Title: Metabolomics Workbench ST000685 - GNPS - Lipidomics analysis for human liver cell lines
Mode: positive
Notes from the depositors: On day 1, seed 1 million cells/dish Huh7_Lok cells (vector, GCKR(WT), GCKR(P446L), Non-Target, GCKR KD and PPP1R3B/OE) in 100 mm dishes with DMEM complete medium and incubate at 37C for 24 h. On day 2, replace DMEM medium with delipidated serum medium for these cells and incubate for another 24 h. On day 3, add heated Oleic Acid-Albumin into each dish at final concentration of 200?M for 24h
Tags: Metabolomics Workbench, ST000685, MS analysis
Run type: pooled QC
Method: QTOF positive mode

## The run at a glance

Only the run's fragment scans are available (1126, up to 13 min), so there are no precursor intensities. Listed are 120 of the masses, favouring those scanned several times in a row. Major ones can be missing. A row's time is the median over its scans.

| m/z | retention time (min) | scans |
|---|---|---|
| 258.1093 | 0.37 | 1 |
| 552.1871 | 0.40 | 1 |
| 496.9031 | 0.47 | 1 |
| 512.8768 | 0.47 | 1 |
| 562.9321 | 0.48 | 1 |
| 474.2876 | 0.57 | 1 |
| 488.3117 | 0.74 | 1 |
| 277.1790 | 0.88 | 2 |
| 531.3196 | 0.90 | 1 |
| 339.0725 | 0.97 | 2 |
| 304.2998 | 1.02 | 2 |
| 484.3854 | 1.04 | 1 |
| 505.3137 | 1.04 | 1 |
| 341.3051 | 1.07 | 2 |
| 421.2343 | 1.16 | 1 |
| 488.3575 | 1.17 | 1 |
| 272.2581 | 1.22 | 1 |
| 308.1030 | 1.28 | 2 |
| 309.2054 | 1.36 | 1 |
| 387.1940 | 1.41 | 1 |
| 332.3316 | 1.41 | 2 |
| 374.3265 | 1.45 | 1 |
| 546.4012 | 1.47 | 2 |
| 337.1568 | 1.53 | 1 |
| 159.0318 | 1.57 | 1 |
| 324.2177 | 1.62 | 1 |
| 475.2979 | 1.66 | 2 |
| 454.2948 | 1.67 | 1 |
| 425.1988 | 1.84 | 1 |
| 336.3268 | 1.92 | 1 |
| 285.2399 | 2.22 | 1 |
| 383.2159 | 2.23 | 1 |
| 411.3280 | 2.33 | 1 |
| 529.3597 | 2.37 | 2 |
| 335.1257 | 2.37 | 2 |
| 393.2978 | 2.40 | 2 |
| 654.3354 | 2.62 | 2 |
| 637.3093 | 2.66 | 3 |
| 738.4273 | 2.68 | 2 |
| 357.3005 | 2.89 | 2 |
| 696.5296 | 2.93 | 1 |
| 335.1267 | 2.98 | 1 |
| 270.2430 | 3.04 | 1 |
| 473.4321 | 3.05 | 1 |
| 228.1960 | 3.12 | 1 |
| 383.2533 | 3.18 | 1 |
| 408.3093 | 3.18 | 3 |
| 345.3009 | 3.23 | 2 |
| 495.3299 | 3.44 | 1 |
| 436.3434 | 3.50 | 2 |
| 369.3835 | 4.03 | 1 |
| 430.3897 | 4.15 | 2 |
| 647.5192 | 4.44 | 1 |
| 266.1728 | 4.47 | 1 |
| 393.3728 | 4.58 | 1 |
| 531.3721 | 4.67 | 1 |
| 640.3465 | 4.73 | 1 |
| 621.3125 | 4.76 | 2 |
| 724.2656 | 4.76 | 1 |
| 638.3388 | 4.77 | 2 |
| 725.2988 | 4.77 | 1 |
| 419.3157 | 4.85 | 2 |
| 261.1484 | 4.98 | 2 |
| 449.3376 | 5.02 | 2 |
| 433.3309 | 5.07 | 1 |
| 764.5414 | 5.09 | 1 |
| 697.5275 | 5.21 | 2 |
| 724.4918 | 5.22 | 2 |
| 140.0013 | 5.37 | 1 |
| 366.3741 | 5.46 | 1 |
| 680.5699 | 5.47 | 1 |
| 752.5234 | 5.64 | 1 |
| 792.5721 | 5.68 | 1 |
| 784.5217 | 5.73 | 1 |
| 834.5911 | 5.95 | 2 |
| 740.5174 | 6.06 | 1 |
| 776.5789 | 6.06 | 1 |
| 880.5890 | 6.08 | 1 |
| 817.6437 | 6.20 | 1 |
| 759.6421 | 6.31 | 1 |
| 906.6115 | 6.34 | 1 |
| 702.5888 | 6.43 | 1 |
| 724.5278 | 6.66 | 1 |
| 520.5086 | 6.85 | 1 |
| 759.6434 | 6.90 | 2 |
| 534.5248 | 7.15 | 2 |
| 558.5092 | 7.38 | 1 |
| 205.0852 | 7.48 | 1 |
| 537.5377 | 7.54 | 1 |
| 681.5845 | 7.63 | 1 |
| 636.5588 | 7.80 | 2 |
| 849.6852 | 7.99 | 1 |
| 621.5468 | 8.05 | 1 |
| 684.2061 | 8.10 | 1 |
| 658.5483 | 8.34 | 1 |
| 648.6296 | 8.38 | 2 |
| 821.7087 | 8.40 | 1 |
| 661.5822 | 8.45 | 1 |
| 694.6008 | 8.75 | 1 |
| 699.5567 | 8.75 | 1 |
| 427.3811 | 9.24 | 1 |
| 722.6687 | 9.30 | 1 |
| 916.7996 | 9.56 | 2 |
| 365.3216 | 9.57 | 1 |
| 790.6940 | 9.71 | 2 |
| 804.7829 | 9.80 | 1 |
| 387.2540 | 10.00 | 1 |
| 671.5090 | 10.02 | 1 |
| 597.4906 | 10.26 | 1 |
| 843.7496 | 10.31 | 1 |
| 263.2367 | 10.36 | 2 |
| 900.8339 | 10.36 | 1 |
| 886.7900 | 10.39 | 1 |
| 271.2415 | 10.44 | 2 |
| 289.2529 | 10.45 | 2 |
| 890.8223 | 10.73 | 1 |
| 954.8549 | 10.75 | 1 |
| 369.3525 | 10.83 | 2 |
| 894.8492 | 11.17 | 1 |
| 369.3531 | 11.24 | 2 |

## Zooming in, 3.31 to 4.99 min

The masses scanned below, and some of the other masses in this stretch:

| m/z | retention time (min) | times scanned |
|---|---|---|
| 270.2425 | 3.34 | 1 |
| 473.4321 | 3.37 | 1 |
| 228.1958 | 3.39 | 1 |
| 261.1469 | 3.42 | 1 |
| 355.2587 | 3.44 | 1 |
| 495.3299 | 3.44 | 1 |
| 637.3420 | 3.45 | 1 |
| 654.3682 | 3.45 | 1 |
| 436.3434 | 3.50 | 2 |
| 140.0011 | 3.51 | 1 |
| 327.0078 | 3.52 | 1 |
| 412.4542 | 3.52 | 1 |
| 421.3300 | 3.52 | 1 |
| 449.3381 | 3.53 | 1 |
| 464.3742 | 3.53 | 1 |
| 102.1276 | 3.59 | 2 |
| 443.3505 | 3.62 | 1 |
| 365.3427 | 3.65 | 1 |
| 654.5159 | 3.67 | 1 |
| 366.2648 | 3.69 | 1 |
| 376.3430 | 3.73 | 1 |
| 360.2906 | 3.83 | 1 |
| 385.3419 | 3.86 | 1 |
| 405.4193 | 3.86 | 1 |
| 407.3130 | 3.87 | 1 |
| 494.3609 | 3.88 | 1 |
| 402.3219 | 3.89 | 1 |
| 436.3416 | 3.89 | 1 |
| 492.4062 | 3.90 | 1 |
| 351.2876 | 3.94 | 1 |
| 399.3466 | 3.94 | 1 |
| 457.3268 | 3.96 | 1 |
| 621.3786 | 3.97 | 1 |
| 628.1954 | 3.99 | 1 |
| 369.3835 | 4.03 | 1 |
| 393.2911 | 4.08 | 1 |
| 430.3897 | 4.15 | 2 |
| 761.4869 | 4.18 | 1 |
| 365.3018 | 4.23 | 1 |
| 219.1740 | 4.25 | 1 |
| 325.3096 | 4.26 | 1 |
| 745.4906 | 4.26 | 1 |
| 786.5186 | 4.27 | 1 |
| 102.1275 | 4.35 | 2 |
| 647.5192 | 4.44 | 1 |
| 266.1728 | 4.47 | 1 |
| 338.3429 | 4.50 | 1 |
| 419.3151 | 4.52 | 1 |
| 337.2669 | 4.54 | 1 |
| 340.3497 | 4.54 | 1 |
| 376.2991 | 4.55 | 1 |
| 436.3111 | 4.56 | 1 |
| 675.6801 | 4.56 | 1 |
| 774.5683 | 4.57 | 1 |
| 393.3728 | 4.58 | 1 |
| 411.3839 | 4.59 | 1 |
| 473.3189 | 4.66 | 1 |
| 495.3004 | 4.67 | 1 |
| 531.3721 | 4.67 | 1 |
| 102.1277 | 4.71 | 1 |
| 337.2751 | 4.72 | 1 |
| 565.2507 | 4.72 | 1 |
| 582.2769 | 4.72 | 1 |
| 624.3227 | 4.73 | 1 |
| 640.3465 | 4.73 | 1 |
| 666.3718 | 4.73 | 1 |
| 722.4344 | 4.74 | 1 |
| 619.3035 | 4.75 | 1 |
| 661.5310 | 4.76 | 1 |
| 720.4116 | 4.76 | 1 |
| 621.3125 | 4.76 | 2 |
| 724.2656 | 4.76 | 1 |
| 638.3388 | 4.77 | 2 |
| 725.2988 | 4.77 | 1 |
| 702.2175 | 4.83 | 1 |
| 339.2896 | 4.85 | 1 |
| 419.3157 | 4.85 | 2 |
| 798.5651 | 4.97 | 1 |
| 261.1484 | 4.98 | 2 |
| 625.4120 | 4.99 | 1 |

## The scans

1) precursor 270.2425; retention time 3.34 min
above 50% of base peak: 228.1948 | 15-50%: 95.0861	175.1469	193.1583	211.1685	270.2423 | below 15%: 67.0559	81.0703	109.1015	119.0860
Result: The ion is C16H32NO2+. Estimated probability 0.98.
Fragment ions:
  81.0703: C6H9+
  95.0861: C7H11+
  109.1015: C8H13+
  119.0860: C9H11+
  175.1469: C13H19+
  193.1583: C13H21O+
  211.1685: C13H23O2+
  228.1948: C13H26NO2+
  270.2423: precursor

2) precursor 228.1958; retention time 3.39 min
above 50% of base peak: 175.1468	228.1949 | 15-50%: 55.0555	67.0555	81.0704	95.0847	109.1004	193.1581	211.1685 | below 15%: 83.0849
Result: The ion is C13H26NO2+. Estimated probability 1.00. Likely class: Fatty Acyls.
Fragment ions:
  55.0555: C4H7+
  67.0555: C5H7+
  81.0704: C6H9+
  83.0849: C6H11+
  95.0847: C7H11+
  109.1004: C8H13+
  175.1468: C13H19+
  193.1581: C13H21O+
  211.1685: C13H23O2+
  228.1949: precursor

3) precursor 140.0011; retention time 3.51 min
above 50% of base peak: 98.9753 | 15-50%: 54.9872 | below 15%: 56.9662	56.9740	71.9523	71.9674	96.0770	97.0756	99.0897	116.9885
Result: Likely inorganic or metal-containing ion. Estimated probability 0.80.

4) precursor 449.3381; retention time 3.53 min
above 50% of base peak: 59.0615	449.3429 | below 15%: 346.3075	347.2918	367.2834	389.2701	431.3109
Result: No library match. Ranked ion formulas (unconfirmed): C26H45N2O4+, score 0.55. Top candidate: [M+H]+ of C26H44N2O4. Assuming C26H45N2O4+: fragments: 389.2701 C24H37O4+, 59.0615 C2H7N2+.

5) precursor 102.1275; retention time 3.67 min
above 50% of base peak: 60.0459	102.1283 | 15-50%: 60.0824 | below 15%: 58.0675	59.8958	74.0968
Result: Ion formula probably C6H16N+. Much of the strong signal is not assigned to this ion.

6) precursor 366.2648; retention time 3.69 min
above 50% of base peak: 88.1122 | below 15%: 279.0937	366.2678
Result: Ion formula probably C21H36NO4+. Estimated probability 0.85.
Fragment ions:
  88.1122: C5H14N+

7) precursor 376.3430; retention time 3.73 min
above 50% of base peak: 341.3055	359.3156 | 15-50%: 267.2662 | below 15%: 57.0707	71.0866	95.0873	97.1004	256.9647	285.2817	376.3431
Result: Ion C21H46NO4+, likely [M+NH4]+ of C21H42O4; structure open. Estimated probability 1.00. Likely class: Glycerolipids.
Fragment ions:
  57.0707: C4H9+
  71.0866: C5H11+
  267.2662: C18H35O+
  341.3055: C21H41O3+
  359.3156: C21H43O4+
  376.3431: precursor

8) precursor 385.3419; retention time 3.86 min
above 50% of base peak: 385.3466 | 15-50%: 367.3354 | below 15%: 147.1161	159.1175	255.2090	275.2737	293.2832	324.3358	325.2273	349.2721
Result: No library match. No formula scored well.

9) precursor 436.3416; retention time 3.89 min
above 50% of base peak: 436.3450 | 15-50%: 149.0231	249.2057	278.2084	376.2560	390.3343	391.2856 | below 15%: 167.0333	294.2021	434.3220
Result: The ion is C26H46NO4+. Estimated probability 0.94. Likely class: Benzene and substituted derivatives. This scan alone may not settle the call.
Fragment ions:
  149.0231: C8H5O3+
  167.0333: C8H7O4+
  249.2057: C13H29O4+
  278.2084: C17H28NO2+
  390.3343: C25H44NO2+
  391.2856: C24H39O4+
  436.3450: precursor

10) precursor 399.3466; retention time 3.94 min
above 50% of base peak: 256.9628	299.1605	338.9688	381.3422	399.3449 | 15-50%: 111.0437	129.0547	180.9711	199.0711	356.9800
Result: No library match. No formula scored well.

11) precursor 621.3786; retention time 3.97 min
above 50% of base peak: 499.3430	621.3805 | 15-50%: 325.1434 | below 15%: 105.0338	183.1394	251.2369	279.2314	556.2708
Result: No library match. Ranked ion formulas (unconfirmed): C36H54NaO7+, score 0.17.

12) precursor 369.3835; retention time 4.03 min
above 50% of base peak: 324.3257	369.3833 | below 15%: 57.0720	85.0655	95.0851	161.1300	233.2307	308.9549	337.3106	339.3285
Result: Likely Stearamidopropyl dimethylamine, CCCCCCCCCCCCCCCCCC(=O)NCCCN(C)C or a close isomer (C23H48N2O, [M+H]+). Estimated probability 0.80. Likely class: Fatty Acyls.
Fragment ions:
  85.0655: C5H9O+
  324.3257: C21H42NO+
  369.3833: precursor

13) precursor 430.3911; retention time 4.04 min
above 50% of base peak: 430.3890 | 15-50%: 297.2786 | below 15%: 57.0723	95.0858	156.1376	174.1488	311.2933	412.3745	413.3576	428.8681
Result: Ion C25H52NO4+, likely [M+H]+ of C25H51NO4; structure open. Estimated probability 0.94. Likely class: Fatty Acyls.
Fragment ions:
  156.1376: C9H18NO+
  174.1488: C9H20NO2+
  297.2786: C19H37O2+
  311.2933: C20H39O2+
  412.3745: C25H50NO3+
  413.3576: C25H49O4+
  430.3890: precursor
Chance of each structure for C25H51NO4 [M+H]+:
  CCCCCCCCCCCCCCCC(=O)OC(C)CN(CC(C)O)CC(C)O (in silico), p=0.17
  something else, p=0.83

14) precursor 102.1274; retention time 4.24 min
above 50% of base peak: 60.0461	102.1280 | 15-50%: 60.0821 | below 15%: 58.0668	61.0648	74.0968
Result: Ion C6H16N+, likely [M+H]+ of C6H15N; structure open.

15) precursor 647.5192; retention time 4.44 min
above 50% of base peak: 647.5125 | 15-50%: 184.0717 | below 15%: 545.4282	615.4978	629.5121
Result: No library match. Ranked ion formulas (unconfirmed): C38H72NaO6+, score 0.09.

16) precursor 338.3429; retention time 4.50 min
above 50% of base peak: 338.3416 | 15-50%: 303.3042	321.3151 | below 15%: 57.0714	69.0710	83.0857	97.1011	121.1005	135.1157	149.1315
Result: Lipid FA 22:1 amide (C22H43NO, [M+H]+), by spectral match. Double-bond position and branching are not determined. Class: fatty acid amide.
Fragment ions:
  69.0710: C5H9+
  83.0857: C6H11+
  97.1011: C7H13+
  121.1005: C9H13+
  135.1157: C10H15+
  149.1315: C11H17+
  303.3042: C22H39+
  321.3151: C22H41O+
  338.3416: precursor

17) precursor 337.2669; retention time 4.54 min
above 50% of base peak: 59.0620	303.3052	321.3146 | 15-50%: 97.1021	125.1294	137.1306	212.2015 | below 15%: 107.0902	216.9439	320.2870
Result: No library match. No formula scored well. Small ions: 97.1021 C7H13+.

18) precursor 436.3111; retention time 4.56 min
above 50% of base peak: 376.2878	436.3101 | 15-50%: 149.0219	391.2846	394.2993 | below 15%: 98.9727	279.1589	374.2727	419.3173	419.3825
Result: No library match. Ranked ion formulas (unconfirmed): C22H46NO5S+, score 0.54. Assuming C22H46NO5S+: assigned product ions: 394.2993 C20H44NO4S+, 391.2846 C21H43O4S+, 376.2878 C20H42NO3S+, 374.2727 C20H40NO3S+, 279.1589 C13H27O4S+. Precursor loses C2H2O to 394.2993, CH3NO to 391.2846, C2H4O2 to 376.2878.

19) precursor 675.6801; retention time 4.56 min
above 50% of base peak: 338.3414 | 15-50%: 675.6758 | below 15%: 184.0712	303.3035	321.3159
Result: Elutes with scan 16, and together they fit one molecule, C22H43NO, as [M+H]+ there and [2M+H]+ here. That would make the ion C44H87N2O2+.
Fragment ions:
  303.3035: C22H39+
  321.3159: C22H41O+
  338.3414: C22H44NO+
  675.6758: precursor

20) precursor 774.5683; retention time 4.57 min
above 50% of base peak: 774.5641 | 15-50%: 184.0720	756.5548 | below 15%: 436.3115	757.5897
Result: Probably PC 34:2;O, C42H80NO9P, as [M+H]+. Estimated probability 0.74.
Fragment ions:
  184.0720: C5H15NO4P+
  756.5548: C42H79NO8P+
  774.5641: precursor

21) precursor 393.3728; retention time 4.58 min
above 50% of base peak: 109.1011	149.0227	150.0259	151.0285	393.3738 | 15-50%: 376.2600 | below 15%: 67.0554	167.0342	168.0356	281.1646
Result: The ion is C26H49O2+. Another ion of the same compound would help confirm this.

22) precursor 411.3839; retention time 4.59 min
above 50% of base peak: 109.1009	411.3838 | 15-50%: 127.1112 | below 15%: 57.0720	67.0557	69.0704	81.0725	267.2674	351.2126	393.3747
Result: The ion is C26H51O3+. Estimated probability 1.00. Likely class: Fatty Acyls.
Fragment ions:
  109.1009: C8H13+
  127.1112: C8H15O+
  267.2674: C18H35O+
  393.3747: C26H49O2+
  411.3838: precursor

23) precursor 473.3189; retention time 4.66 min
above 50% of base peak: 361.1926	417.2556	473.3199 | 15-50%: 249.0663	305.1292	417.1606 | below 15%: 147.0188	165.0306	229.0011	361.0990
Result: Ion formula probably C29H46O3P+. Estimated probability 0.72. Likely class: Benzene and substituted derivatives.
Fragment ions:
  249.0663: C13H14O3P+
  305.1292: C17H22O3P+
  361.1926: C21H30O3P+
  417.2556: C25H38O3P+
  473.3199: precursor

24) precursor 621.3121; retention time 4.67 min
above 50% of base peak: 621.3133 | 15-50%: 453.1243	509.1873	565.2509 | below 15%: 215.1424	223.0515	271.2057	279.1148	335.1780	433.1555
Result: Ion C33H51O7P2+, likely [M+H]+ of C33H50O7P2; structure open. Estimated probability 0.96. Likely class: Benzene and substituted derivatives.
Fragment ions:
  215.1424: C15H19O+
  271.2057: C19H27O+
  433.1555: C19H31O7P2+
  453.1243: C21H27O7P2+
  509.1873: C25H35O7P2+
  565.2509: C29H43O7P2+
  621.3133: precursor

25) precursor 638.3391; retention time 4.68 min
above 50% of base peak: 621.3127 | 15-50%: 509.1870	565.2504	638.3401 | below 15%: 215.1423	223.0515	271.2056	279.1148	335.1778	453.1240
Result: Elutes with scan 24, and the two masses fit one molecule, C33H50O7P2, as [M+H]+ there and [M+NH4]+ here. That would make the ion C33H54NO7P2+.
Fragment ions:
  271.2056: C19H27O+
  453.1240: C21H27O7P2+
  509.1870: C25H35O7P2+
  565.2504: C29H43O7P2+
  621.3127: C33H51O7P2+
  638.3401: precursor
Chance of each structure for C33H50O7P2 [M+NH4]+:
  CC(C)(C)c1ccc(OP2OCC3(CO2)COP(=O)(Oc2ccc(C(C)(C)C)cc2C(C)(C)C)OC3)c(C(C)(C)C)c1, p=0.39
  something else, p=0.61

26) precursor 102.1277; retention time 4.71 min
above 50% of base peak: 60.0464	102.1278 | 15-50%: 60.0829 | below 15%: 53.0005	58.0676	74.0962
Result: Ion formula probably C6H16N+.

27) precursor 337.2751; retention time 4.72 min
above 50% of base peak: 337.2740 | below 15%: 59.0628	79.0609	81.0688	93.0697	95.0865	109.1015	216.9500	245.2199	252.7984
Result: Ion formula probably C21H37O3+.

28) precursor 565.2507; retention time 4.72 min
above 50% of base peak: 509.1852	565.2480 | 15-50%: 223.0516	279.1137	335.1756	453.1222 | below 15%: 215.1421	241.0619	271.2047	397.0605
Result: Ion formula probably C29H43O7P2+. Estimated probability 0.58.
Fragment ions:
  215.1421: C15H19O+
  271.2047: C19H27O+
  397.0605: C17H19O7P2+
  453.1222: C21H27O7P2+
  509.1852: C25H35O7P2+
  565.2480: precursor

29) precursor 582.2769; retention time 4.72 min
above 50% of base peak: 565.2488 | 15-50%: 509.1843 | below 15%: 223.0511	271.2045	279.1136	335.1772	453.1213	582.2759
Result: Ion formula probably C29H46NO7P2+. Estimated probability 0.59.
Fragment ions:
  223.0511: C11H12O3P+
  453.1213: C21H27O7P2+
  509.1843: C25H35O7P2+
  565.2488: C29H43O7P2+
  582.2759: precursor

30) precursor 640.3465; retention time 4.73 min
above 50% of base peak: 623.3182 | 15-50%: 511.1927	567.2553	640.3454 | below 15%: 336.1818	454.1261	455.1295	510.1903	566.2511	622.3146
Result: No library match. No formula scored well. Precursor loses NH3 to 623.3182.

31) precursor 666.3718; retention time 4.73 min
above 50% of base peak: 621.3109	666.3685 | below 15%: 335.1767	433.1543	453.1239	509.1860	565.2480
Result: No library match. Ranked ion formulas (unconfirmed): C31H56NO14+, score 0.23. Precursor loses C2H7N to 621.3109.

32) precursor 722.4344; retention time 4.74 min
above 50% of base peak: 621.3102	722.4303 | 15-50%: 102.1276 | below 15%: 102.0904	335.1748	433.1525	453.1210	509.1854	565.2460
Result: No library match. Ranked ion formulas (unconfirmed): C35H64NO14+, score 0.17. Small ions: 102.1276 C6H16N+.

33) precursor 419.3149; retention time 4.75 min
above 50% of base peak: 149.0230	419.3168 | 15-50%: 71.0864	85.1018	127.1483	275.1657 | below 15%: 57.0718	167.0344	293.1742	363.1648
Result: Likely Diisononyl phthalate, CC(C)CCCCCCOC(=O)c1ccccc1C(=O)OCCCCCCC(C)C or a close isomer (C26H42O4, [M+H]+). Estimated probability 0.76. Likely class: Benzene and substituted derivatives.
Fragment ions:
  71.0864: C5H11+
  85.1018: C6H13+
  127.1483: C9H19+
  149.0230: C8H5O3+
  167.0344: C8H7O4+
  275.1657: C17H23O3+
  293.1742: C17H25O4+
  419.3168: precursor

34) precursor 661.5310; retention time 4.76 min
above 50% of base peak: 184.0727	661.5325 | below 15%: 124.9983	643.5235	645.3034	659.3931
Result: Level 3: SM 31:1;O2 | C36H73N2O6P | [M+H]+.
Fragment ions:
  184.0727: C5H15NO4P+
  661.5325: precursor

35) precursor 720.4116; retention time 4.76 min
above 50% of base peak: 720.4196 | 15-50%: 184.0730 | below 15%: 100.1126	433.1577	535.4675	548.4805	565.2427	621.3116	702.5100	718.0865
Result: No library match. Ranked ion formulas (unconfirmed): C35H63NO12P+, score 0.35. Small ions: 100.1126 C6H14N+.

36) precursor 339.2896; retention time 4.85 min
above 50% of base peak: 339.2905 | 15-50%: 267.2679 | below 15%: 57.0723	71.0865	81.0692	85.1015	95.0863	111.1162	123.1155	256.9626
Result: Ion formula probably C21H39O3+. Estimated probability 0.75.
Fragment ions:
  71.0865: C5H11+
  81.0692: C6H9+
  85.1015: C6H13+
  95.0863: C7H11+
  111.1162: C8H15+
  123.1155: C9H15+
  267.2679: C18H35O+
  339.2905: precursor
Chance of each structure for C21H40O4 [M+H-H2O]+:
  (3-hydroxy-2-oxopropyl) octadecanoate, CCCCCCCCCCCCCCCCCC(=O)OCC(=O)CO, p=0.07
  2-hydroxypropanoyl octadecanoate, CCCCCCCCCCCCCCCCCC(=O)OC(=O)C(C)O, p=0.03
  something else, p=0.90

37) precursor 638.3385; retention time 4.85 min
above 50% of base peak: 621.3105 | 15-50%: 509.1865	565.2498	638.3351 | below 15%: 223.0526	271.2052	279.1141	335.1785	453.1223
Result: Elutes with scan 24, and together they fit one molecule, C33H50O7P2, as [M+H]+ there and [M+NH4]+ here. That would make the ion C33H54NO7P2+.
Fragment ions:
  453.1223: C21H27O7P2+
  509.1865: C25H35O7P2+
  565.2498: C29H43O7P2+
  621.3105: C33H51O7P2+
  638.3351: precursor
Chance of each structure for C33H50O7P2 [M+NH4]+:
  CC(C)(C)c1ccc(OP2OCC3(CO2)COP(=O)(Oc2ccc(C(C)(C)C)cc2C(C)(C)C)OC3)c(C(C)(C)C)c1, p=0.39
  something else, p=0.61

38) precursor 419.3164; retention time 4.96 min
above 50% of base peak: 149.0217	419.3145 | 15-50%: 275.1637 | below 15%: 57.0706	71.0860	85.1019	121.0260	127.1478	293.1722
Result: Likely Diisononyl phthalate, CC(C)CCCCCCOC(=O)c1ccccc1C(=O)OCCCCCCC(C)C or a close isomer (C26H42O4, [M+H]+). Estimated probability 0.76. Likely class: Benzene and substituted derivatives.
Fragment ions:
  57.0706: C4H9+
  71.0860: C5H11+
  85.1019: C6H13+
  127.1478: C9H19+
  149.0217: C8H5O3+
  275.1637: C17H23O3+
  293.1722: C17H25O4+
  419.3145: precursor

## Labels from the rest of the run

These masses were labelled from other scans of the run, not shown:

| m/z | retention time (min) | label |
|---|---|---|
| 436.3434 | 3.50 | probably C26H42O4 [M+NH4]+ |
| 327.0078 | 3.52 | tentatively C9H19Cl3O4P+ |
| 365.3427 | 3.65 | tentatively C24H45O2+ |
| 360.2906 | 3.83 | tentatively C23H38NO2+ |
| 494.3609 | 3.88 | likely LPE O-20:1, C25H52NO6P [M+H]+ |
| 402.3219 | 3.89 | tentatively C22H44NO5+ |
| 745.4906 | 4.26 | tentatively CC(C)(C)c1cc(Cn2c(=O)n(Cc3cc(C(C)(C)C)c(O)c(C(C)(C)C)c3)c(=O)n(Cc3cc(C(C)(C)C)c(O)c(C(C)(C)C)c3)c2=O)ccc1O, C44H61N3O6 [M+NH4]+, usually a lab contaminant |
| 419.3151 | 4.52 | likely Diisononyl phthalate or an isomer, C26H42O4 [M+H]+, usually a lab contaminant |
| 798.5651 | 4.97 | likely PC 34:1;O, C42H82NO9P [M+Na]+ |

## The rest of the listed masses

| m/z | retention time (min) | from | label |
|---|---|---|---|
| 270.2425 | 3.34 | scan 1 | C16H32NO2+ |
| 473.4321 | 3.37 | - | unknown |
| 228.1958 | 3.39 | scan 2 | C13H26NO2+ |
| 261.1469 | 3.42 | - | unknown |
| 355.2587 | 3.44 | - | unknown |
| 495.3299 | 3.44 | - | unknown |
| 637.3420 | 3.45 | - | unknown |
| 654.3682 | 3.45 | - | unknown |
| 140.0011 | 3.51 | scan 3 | probably an inorganic or metal-containing ion |
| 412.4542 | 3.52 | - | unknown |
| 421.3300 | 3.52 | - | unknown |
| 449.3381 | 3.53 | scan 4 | unknown |
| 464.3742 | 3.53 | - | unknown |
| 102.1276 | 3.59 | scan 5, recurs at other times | tentatively C6H16N+ (the spectrum may be mixed) (perhaps background, or a peak's tail) |
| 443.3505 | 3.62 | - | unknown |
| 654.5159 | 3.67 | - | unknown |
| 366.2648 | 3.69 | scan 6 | tentatively C21H36NO4+ |
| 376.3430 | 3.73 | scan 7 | probably C21H42O4 [M+NH4]+ |
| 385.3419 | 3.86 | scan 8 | unknown |
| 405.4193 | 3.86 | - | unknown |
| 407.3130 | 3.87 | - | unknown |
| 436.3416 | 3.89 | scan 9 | probably C26H46NO4+ |
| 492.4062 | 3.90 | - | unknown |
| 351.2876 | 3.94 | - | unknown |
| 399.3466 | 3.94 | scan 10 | unknown |
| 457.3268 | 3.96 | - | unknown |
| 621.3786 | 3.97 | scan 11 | unknown |
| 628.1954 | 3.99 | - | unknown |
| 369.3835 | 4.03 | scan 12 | likely Stearamidopropyl dimethylamine or an isomer, C23H48N2O [M+H]+, usually a lab contaminant |
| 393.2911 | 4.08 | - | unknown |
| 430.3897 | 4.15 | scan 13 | probably C25H51NO4 [M+H]+ |
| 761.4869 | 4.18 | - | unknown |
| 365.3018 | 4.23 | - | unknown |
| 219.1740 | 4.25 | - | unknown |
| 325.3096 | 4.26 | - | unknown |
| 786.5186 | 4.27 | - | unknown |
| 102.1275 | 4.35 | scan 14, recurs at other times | probably C6H15N [M+H]+ (perhaps background, or a peak's tail) |
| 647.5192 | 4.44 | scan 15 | unknown |
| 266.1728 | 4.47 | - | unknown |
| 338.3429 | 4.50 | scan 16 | putatively FA 22:1 amide, C22H43NO [M+H]+, usually a lab contaminant |
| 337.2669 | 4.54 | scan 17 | unknown |
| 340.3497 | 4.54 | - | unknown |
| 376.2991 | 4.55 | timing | probably [M+K]+ of the molecule that gives 338.3429 (putatively FA 22:1 amide), usually a lab contaminant |
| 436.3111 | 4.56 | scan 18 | unknown |
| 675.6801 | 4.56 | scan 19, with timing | probably [2M+H]+ of the molecule that gives 338.3429 (putatively FA 22:1 amide), usually a lab contaminant |
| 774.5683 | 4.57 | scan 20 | likely PC 34:2;O, C42H80NO9P [M+H]+ |
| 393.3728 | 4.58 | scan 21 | probably C26H49O2+ |
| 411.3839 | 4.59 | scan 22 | C26H51O3+ |
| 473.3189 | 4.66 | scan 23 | tentatively C29H46O3P+ |
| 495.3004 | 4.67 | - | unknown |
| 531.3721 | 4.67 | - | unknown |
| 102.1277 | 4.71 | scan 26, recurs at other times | tentatively C6H16N+ (perhaps background, or a peak's tail) |
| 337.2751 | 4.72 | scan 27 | tentatively C21H37O3+ |
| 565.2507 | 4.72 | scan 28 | tentatively C29H43O7P2+ |
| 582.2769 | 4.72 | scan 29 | tentatively C29H46NO7P2+ |
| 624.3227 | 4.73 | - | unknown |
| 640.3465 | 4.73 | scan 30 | unknown |
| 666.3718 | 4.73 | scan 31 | unknown |
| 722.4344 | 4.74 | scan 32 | unknown |
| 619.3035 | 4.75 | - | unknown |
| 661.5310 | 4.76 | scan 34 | SM 31:1;O2, C36H73N2O6P [M+H]+ |
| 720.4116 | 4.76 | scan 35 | unknown |
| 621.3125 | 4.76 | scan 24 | probably C33H50O7P2 [M+H]+ |
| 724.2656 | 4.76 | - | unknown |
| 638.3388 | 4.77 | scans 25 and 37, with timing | probably [M+NH4]+ of the molecule that gives 621.3125 (C33H50O7P2) |
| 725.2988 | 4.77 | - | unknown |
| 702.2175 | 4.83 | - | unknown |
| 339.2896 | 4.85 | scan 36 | tentatively C21H39O3+ |
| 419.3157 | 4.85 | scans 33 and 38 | likely Diisononyl phthalate or an isomer, C26H42O4 [M+H]+, usually a lab contaminant |
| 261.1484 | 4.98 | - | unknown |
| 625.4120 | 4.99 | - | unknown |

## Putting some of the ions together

- At 4.50 min, 3 masses probably come from one molecule, putatively FA 22:1 amide (C22H43NO), usually a lab contaminant: 338.3429 [M+H]+, 376.2991 [M+K]+ and 675.6801 [2M+H]+.
- At 4.76 min, 2 masses probably come from one molecule, C33H50O7P2: 621.3125 [M+H]+ and 638.3388 [M+NH4]+.